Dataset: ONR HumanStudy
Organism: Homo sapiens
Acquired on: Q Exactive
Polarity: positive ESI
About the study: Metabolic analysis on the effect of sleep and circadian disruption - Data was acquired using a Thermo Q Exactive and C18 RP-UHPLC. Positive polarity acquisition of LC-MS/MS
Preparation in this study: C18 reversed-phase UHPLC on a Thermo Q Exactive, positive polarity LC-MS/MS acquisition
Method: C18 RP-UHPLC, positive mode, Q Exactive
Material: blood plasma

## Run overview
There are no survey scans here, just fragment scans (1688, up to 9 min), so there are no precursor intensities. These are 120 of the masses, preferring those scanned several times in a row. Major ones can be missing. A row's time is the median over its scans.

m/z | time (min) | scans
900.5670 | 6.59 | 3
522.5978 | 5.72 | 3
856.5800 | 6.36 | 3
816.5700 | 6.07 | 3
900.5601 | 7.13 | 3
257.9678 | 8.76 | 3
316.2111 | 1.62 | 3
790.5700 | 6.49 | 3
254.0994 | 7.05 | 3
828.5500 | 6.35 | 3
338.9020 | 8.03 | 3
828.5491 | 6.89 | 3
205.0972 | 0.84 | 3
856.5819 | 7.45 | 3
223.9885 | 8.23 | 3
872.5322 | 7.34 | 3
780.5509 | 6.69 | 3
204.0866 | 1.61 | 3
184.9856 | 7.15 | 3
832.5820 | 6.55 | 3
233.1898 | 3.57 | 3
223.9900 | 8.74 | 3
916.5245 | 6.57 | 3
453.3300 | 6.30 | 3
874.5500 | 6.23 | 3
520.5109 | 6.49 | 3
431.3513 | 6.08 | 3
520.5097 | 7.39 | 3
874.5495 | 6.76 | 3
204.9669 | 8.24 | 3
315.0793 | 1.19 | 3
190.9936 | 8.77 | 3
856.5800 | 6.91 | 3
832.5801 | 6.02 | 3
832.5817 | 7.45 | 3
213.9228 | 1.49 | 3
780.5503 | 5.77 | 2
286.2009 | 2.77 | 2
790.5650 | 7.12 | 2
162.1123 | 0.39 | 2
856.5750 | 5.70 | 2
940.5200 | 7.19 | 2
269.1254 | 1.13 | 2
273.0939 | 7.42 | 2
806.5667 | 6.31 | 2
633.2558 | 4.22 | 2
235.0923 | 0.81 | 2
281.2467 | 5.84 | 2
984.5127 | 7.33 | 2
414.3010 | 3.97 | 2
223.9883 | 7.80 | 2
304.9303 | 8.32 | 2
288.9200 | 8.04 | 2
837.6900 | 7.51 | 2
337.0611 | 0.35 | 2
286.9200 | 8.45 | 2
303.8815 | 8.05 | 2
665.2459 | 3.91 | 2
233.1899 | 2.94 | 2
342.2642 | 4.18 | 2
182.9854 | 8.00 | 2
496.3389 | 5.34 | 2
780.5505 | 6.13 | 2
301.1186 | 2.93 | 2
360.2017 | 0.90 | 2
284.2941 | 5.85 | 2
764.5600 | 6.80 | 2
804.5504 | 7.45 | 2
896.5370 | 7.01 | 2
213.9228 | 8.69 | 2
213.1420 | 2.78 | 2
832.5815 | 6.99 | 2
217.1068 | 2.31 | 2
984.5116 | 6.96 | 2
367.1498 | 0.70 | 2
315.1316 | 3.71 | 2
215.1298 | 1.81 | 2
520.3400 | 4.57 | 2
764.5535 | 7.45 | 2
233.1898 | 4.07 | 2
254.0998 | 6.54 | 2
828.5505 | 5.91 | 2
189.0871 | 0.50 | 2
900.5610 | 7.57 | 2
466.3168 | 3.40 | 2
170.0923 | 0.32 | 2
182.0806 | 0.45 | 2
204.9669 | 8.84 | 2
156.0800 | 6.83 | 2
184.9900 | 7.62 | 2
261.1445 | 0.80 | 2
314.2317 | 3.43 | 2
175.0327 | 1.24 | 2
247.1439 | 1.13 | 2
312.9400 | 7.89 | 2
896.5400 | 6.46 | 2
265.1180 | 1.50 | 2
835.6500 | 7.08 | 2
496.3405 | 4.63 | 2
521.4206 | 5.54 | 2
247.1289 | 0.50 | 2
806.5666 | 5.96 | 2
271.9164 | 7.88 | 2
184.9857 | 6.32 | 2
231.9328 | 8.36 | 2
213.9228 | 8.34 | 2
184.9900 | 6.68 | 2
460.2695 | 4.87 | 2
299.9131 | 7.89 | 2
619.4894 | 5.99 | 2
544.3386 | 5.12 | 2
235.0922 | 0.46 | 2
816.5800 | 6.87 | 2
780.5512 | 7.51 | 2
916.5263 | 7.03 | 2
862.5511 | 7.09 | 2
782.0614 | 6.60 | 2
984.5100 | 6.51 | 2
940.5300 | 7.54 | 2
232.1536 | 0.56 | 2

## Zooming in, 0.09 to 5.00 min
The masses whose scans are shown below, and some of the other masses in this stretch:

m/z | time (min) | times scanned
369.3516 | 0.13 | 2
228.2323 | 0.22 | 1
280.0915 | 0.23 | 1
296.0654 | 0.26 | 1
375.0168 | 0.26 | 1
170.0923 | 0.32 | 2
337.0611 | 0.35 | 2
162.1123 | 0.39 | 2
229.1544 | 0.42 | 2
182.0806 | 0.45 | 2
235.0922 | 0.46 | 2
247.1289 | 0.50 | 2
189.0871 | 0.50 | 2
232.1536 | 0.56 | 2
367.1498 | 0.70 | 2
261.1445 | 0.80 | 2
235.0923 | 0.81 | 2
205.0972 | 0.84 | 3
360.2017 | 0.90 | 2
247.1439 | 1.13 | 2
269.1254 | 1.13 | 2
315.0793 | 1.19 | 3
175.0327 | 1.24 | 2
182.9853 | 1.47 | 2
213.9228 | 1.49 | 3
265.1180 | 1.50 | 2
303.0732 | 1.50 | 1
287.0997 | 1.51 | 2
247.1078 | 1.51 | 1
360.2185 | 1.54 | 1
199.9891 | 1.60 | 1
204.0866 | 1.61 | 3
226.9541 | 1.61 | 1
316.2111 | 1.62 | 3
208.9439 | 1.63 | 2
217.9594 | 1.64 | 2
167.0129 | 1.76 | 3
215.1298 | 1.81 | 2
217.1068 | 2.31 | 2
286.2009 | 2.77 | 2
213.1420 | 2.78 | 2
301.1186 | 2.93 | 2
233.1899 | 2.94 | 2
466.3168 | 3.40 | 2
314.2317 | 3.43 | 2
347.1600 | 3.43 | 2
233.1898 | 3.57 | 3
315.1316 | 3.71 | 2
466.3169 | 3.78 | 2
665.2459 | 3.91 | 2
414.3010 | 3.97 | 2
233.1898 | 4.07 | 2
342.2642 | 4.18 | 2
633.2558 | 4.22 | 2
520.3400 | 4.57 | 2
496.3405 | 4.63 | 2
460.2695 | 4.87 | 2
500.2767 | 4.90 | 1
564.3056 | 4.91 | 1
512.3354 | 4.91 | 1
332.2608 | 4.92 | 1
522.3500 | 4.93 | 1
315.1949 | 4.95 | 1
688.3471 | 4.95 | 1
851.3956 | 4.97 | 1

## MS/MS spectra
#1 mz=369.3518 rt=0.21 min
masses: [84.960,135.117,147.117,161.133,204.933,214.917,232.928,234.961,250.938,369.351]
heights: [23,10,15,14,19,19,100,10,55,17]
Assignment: Ion formula C27H45+; adduct and structure open. This scan alone may not settle the call. Much of the strong signal is not assigned to this ion.

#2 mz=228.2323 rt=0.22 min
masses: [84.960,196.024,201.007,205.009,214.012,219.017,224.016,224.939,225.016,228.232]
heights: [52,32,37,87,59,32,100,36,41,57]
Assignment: Ion formula probably C14H30NO+. This scan alone may not settle the call. Much of the strong signal is not assigned to this ion.

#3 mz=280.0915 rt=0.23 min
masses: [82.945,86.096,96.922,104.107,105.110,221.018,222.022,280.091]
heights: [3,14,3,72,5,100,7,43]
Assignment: Glycero-3-phosphocholine, C[N+](C)(C)CCOP(=O)([O-])OCC(O)CO; C8H20NO6P, [M+Na]+. No standard was run. (p = 0.98). Likely class: Glycerophospholipids.
Ranked candidates for C8H20NO6P [M+Na]+:
- Glycero-3-phosphocholine, C[N+](C)(C)CCOP(=O)([O-])OCC(O)CO (0.98)
- none of these (0.02)
Peak formulas, by exact mass:
- 280.091 C8H20NNaO6P+ precursor
- 221.018 C5H11NaO6P+ (C3H9N lost)
- 104.107 C5H14NO+ choline
- 86.096 C5H12N+

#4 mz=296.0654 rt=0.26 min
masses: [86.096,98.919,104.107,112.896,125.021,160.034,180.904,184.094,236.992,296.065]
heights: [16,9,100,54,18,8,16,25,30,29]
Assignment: Elutes with scan 3, and the two masses fit one molecule, C8H20NO6P, as [M+Na]+ there and [M+K]+ here. [M+K]+ of C8H20NO6P, probably Glycero-3-phosphocholine, C[N+](C)(C)CCOP(=O)([O-])OCC(O)CO. (p = 0.89). Likely class: Glycerophospholipids. This scan alone may not settle the call.
Ranked candidates for C8H20NO6P [M+K]+:
- Glycero-3-phosphocholine, C[N+](C)(C)CCOP(=O)([O-])OCC(O)CO (0.89)
- none of these (0.11)
Peak formulas, by exact mass:
- 296.065 C8H20KNO6P+ precursor
- 236.992 C5H11KO6P+ (C3H9N lost)
- 104.107 C5H14NO+ choline
- 86.096 C5H12N+

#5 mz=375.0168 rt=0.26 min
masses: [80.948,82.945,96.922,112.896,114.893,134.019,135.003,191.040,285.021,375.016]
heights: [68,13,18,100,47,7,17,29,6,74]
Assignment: Likely inorganic or metal-containing ion. (p = 0.80)

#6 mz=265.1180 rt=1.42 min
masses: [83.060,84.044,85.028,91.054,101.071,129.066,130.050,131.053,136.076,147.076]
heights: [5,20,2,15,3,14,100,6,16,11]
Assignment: C13H16N2O4, seen as [M+H]+. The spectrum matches Phenylacetylglutamine, C(C(=O)NC(CCC(N)=O)C(=O)O)c1ccccc1 (MSI level 2). A positional isomer or stereoisomer could give the same spectrum. Class: Organic acids and derivatives > Carboxylic acids and derivatives.
Peak formulas, by exact mass:
- 147.076 C5H11N2O3+
- 136.076 C8H10NO+
- 130.050 C5H8NO3+
- 129.066 C5H9N2O2+
- 101.071 C4H9N2O+
- 91.054 C7H7+ benzyl/tropylium
- 84.044 C4H6NO+
- 83.060 C4H7N2+

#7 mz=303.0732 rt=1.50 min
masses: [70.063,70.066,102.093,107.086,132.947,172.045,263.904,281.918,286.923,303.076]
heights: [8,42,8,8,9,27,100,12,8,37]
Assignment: Elutes with scan 6, and together they fit one molecule, C13H16N2O4, as [M+H]+ there and [M+K]+ here. That would make the ion C13H16KN2O4+.

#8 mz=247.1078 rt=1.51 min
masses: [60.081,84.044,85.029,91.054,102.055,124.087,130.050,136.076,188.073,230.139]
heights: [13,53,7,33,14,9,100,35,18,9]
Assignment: Appears at about the same time as scan 6, and together they fit one molecule, C13H16N2O4, as [M+H]+ there and [M+H-H2O]+ here. [M+H-H2O]+ of C13H16N2O4, probably Phenylacetylglutamine, NC(=O)CCC(NC(=O)Cc1ccccc1)C(=O)O. (p = 0.88). Likely class: Carboxylic acids and derivatives.
Ranked candidates:
- Phenylacetylglutamine, NC(=O)CCC(NC(=O)Cc1ccccc1)C(=O)O as [M+H-H2O]+ (0.88)
- Antineoplaston A10, O=C1CCC(NC(=O)Cc2ccccc2)C(=O)N1 as [M+H]+ (0.07)
- none of these (0.05)
Peak formulas, by exact mass:
- 136.076 C8H10NO+
- 130.050 C5H8NO3+
- 102.055 C4H8NO2+
- 91.054 C7H7+ benzyl/tropylium
- 85.029 C4H5O2+
- 84.044 C4H6NO+
- 60.081 C3H10N+

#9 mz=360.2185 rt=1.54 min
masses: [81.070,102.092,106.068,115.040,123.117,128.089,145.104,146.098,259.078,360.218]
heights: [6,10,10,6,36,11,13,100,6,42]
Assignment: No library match. Formula: undetermined. Fragments with one fitting formula: 123.117 C9H15+, 115.040 C5H7O3+, 102.092 C5H12NO+, 81.070 C6H9+.

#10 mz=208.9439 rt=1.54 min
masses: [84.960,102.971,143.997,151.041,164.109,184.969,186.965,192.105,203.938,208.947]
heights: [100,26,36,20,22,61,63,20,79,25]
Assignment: Likely inorganic or metal-containing ion. (p = 0.80)

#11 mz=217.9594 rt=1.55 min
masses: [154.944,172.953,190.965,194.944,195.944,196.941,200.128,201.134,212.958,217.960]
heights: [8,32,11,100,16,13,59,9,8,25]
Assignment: Likely inorganic or metal-containing ion. (p = 0.80)

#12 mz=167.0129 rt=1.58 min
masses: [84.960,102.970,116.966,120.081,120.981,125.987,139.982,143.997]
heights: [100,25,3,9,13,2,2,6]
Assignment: Likely inorganic or metal-containing ion. (p = 0.80)

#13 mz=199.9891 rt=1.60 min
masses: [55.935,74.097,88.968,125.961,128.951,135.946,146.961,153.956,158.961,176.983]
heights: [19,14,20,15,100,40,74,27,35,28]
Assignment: Likely inorganic or metal-containing ion. (p = 0.80)

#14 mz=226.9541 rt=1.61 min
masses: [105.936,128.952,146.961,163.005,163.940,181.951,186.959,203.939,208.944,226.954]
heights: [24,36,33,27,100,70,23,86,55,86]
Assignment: Likely salt cluster ion. (p = 0.80)

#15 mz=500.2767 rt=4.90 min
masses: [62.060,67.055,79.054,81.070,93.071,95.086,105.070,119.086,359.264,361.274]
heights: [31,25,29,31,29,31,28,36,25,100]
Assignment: Ion formula probably C25H43NO7P+. (p = 0.65).
Peak formulas, by exact mass:
- 361.274 C23H37O3+
- 119.086 C9H11+
- 105.070 C8H9+
- 95.086 C7H11+
- 93.071 C7H9+
- 81.070 C6H9+
- 79.054 C6H7+
- 67.055 C5H7+
- 62.060 C2H8NO+

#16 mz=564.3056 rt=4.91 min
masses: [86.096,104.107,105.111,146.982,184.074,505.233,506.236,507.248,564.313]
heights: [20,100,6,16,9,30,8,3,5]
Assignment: A weak lead: LPC 20:5, C28H48NO7P, [M+Na]+. (p = 0.50).
Peak formulas, by exact mass:
- 505.233 C25H39NaO7P+ (C3H9N lost)
- 146.982 C2H5NaO4P+
- 104.107 C5H14NO+
- 86.096 C5H12N+

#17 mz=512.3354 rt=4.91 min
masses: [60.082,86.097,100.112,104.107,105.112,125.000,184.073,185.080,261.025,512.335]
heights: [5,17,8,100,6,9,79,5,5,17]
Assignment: A weak lead: LPC 16:0;O, C24H50NO8P, [M+H]+. (p = 0.98).
Peak formulas, by exact mass:
- 512.335 C24H51NO8P+ precursor
- 184.073 C5H15NO4P+
- 125.000 C2H6O4P+
- 104.107 C5H14NO+
- 100.112 C6H14N+
- 86.097 C5H12N+
- 60.082 C3H10N+

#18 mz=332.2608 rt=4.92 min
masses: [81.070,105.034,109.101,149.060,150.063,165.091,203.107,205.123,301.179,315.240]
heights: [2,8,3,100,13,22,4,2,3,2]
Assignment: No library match. Tentative formulas, best first: C18H38NO2S+, score 0.09.

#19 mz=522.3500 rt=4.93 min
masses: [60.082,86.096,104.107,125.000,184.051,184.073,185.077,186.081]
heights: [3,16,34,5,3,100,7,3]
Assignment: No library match. Formula: undetermined. Fragments with one fitting formula: 104.107 C5H14NO+, 86.096 C5H12N+. Possible markers: 104.107 (choline).

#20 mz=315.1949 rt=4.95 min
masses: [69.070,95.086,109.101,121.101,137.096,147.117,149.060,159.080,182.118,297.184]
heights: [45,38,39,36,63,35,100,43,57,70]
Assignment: [M+H]+ of C20H26O3; best candidate, uncertain: 4-Oxoretinoic acid, CC(C=CC1=C(C)C(=O)CCC1(C)C)=CC=CC(C)=CC(=O)O. (p = 0.54). Likely class: Prenol lipids.
Ranked candidates for C20H26O3 [M+H]+:
- 4-Oxoretinoic acid, CC(C=CC1=C(C)C(=O)CCC1(C)C)=CC=CC(C)=CC(=O)O (0.54)
- DACP analog of retinoic acid, CC(=O)C1=C(C=CC(C)=CC=CC(C)=CC(=O)O)C(C)(C)CC1 (0.03)
- none of these (0.43)
Peak formulas, by exact mass:
- 297.184 C20H25O2+ (H2O lost)
- 159.080 C11H11O+
- 149.060 C9H9O2+
- 147.117 C11H15+
- 137.096 C9H13O+
- 121.101 C9H13+
- 109.101 C8H13+
- 95.086 C7H11+
- 69.070 C5H9+

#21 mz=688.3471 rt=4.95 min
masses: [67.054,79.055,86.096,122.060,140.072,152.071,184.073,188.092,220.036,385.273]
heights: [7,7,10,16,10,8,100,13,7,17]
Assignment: Likely formula C33H54NO12P ([M+H]+, ion C33H55NO12P+). This scan alone may not settle the call. (p = 0.78).
Ranked candidates for C33H54NO12P [M+H]+:
- CCC=CCC=CCC=CCC=CCC=CCC=CCCC(=O)OCC(O)COP(=O)(O)OCCNCC1(O)OCC(O)C(O)C1O (0.26)
- CCC=CCC=CCC=CCC=CCC=CCC=CCCC(=O)OC(CO)COP(=O)(O)OCCNCC1(O)OCC(O)C(O)C1O (0.21)
- none of these (0.53)
Peak formulas, by exact mass:
- 220.036 C7H11NO5P+
- 188.092 C8H14NO4+
- 184.073 C5H15NO4P+
- 152.071 C8H10NO2+
- 122.060 C7H8NO+
- 86.096 C5H12N+
- 79.055 C6H7+
- 67.054 C5H7+

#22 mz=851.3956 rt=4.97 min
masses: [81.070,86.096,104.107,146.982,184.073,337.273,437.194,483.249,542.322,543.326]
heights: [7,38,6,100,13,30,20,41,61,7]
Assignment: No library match. Formula: undetermined. Fragments with one fitting formula: 104.107 C5H14NO+, 86.096 C5H12N+, 81.070 C6H9+.

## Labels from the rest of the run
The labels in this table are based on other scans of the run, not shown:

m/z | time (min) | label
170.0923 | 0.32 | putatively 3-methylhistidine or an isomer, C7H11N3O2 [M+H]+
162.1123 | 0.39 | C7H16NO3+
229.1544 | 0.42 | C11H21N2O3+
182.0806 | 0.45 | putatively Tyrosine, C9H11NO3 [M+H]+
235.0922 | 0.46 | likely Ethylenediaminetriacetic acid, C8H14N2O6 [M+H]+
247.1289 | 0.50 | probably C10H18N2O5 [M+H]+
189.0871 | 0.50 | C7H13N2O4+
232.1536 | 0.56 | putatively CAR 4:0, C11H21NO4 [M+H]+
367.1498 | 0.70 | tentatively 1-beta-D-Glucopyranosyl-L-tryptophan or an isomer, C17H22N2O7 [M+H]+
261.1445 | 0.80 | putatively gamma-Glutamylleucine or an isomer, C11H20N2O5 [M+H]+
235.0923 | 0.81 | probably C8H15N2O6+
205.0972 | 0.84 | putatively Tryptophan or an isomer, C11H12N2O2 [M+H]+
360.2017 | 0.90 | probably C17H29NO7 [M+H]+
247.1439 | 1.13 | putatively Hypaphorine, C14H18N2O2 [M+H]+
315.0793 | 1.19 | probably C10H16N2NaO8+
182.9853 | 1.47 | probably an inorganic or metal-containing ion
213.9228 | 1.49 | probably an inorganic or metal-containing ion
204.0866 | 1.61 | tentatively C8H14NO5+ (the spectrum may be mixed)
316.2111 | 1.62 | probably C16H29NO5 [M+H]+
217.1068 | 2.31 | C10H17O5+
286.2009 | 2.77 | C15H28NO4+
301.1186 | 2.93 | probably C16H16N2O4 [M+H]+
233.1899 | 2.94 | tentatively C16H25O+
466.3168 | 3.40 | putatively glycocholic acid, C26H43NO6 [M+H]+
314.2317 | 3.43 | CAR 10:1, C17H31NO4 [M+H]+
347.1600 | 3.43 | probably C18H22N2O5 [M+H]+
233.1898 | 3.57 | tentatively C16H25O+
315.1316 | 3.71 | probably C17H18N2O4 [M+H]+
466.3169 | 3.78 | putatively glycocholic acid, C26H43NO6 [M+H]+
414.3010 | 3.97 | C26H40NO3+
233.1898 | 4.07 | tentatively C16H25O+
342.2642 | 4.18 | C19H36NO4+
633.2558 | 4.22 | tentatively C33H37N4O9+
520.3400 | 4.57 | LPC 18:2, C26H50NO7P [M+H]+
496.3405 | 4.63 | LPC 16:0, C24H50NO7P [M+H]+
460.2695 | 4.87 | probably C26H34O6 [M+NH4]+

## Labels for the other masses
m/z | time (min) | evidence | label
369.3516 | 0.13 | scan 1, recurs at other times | probably C27H45+ (the spectrum may be mixed) (perhaps background, or a peak's tail)
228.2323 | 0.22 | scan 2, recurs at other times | tentatively C14H30NO+ (the spectrum may be mixed) (perhaps background, or a peak's tail)
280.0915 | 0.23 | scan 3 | Glycero-3-phosphocholine, C8H20NO6P [M+Na]+
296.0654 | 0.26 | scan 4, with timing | probably [M+K]+ of the molecule that gives 280.0915 (Glycero-3-phosphocholine)
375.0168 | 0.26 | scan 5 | probably an inorganic or metal-containing ion
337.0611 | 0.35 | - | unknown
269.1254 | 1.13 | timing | probably [M+Na]+ of the molecule that gives 247.1439 (putatively Hypaphorine)
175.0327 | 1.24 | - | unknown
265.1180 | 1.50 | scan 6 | putatively Phenylacetylglutamine, C13H16N2O4 [M+H]+
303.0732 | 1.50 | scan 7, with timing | probably [M+K]+ of the molecule that gives 265.1180 (putatively Phenylacetylglutamine)
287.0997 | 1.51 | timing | probably [M+Na]+ of the molecule that gives 265.1180 (putatively Phenylacetylglutamine)
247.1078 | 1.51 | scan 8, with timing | probably [M+H-H2O]+ of the molecule that gives 265.1180 (putatively Phenylacetylglutamine)
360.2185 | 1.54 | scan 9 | unknown
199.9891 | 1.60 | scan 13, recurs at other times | probably an inorganic or metal-containing ion (perhaps background, or a peak's tail)
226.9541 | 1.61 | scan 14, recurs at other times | probably a salt cluster ion (perhaps background, or a peak's tail)
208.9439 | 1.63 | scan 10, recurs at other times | probably an inorganic or metal-containing ion (perhaps background, or a peak's tail)
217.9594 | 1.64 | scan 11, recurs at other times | probably an inorganic or metal-containing ion (perhaps background, or a peak's tail)
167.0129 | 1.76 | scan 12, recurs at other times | probably an inorganic or metal-containing ion (perhaps background, or a peak's tail)
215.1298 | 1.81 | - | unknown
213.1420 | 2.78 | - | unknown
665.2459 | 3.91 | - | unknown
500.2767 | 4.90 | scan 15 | tentatively C25H43NO7P+
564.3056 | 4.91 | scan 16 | tentatively LPC 20:5, C28H48NO7P [M+Na]+
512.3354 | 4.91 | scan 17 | tentatively LPC 16:0;O, C24H50NO8P [M+H]+
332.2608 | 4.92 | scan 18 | unknown
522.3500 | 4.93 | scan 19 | unknown
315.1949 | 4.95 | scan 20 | tentatively 4-Oxoretinoic acid, C20H26O3 [M+H]+
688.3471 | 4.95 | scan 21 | probably C33H54NO12P [M+H]+
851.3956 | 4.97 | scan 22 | unknown

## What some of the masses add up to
- At 0.23 min, 2 masses probably come from one molecule, Glycero-3-phosphocholine (C8H20NO6P): 280.0915 [M+Na]+ and 296.0654 [M+K]+.
- At 1.13 min, 2 masses probably come from one molecule, putatively Hypaphorine (C14H18N2O2): 247.1439 [M+H]+ and 269.1254 [M+Na]+.
- At 1.50 min, 4 masses probably come from one molecule, putatively Phenylacetylglutamine (C13H16N2O4): 265.1180 [M+H]+, 287.0997 [M+Na]+, 303.0732 [M+K]+ and 247.1078 [M+H-H2O]+.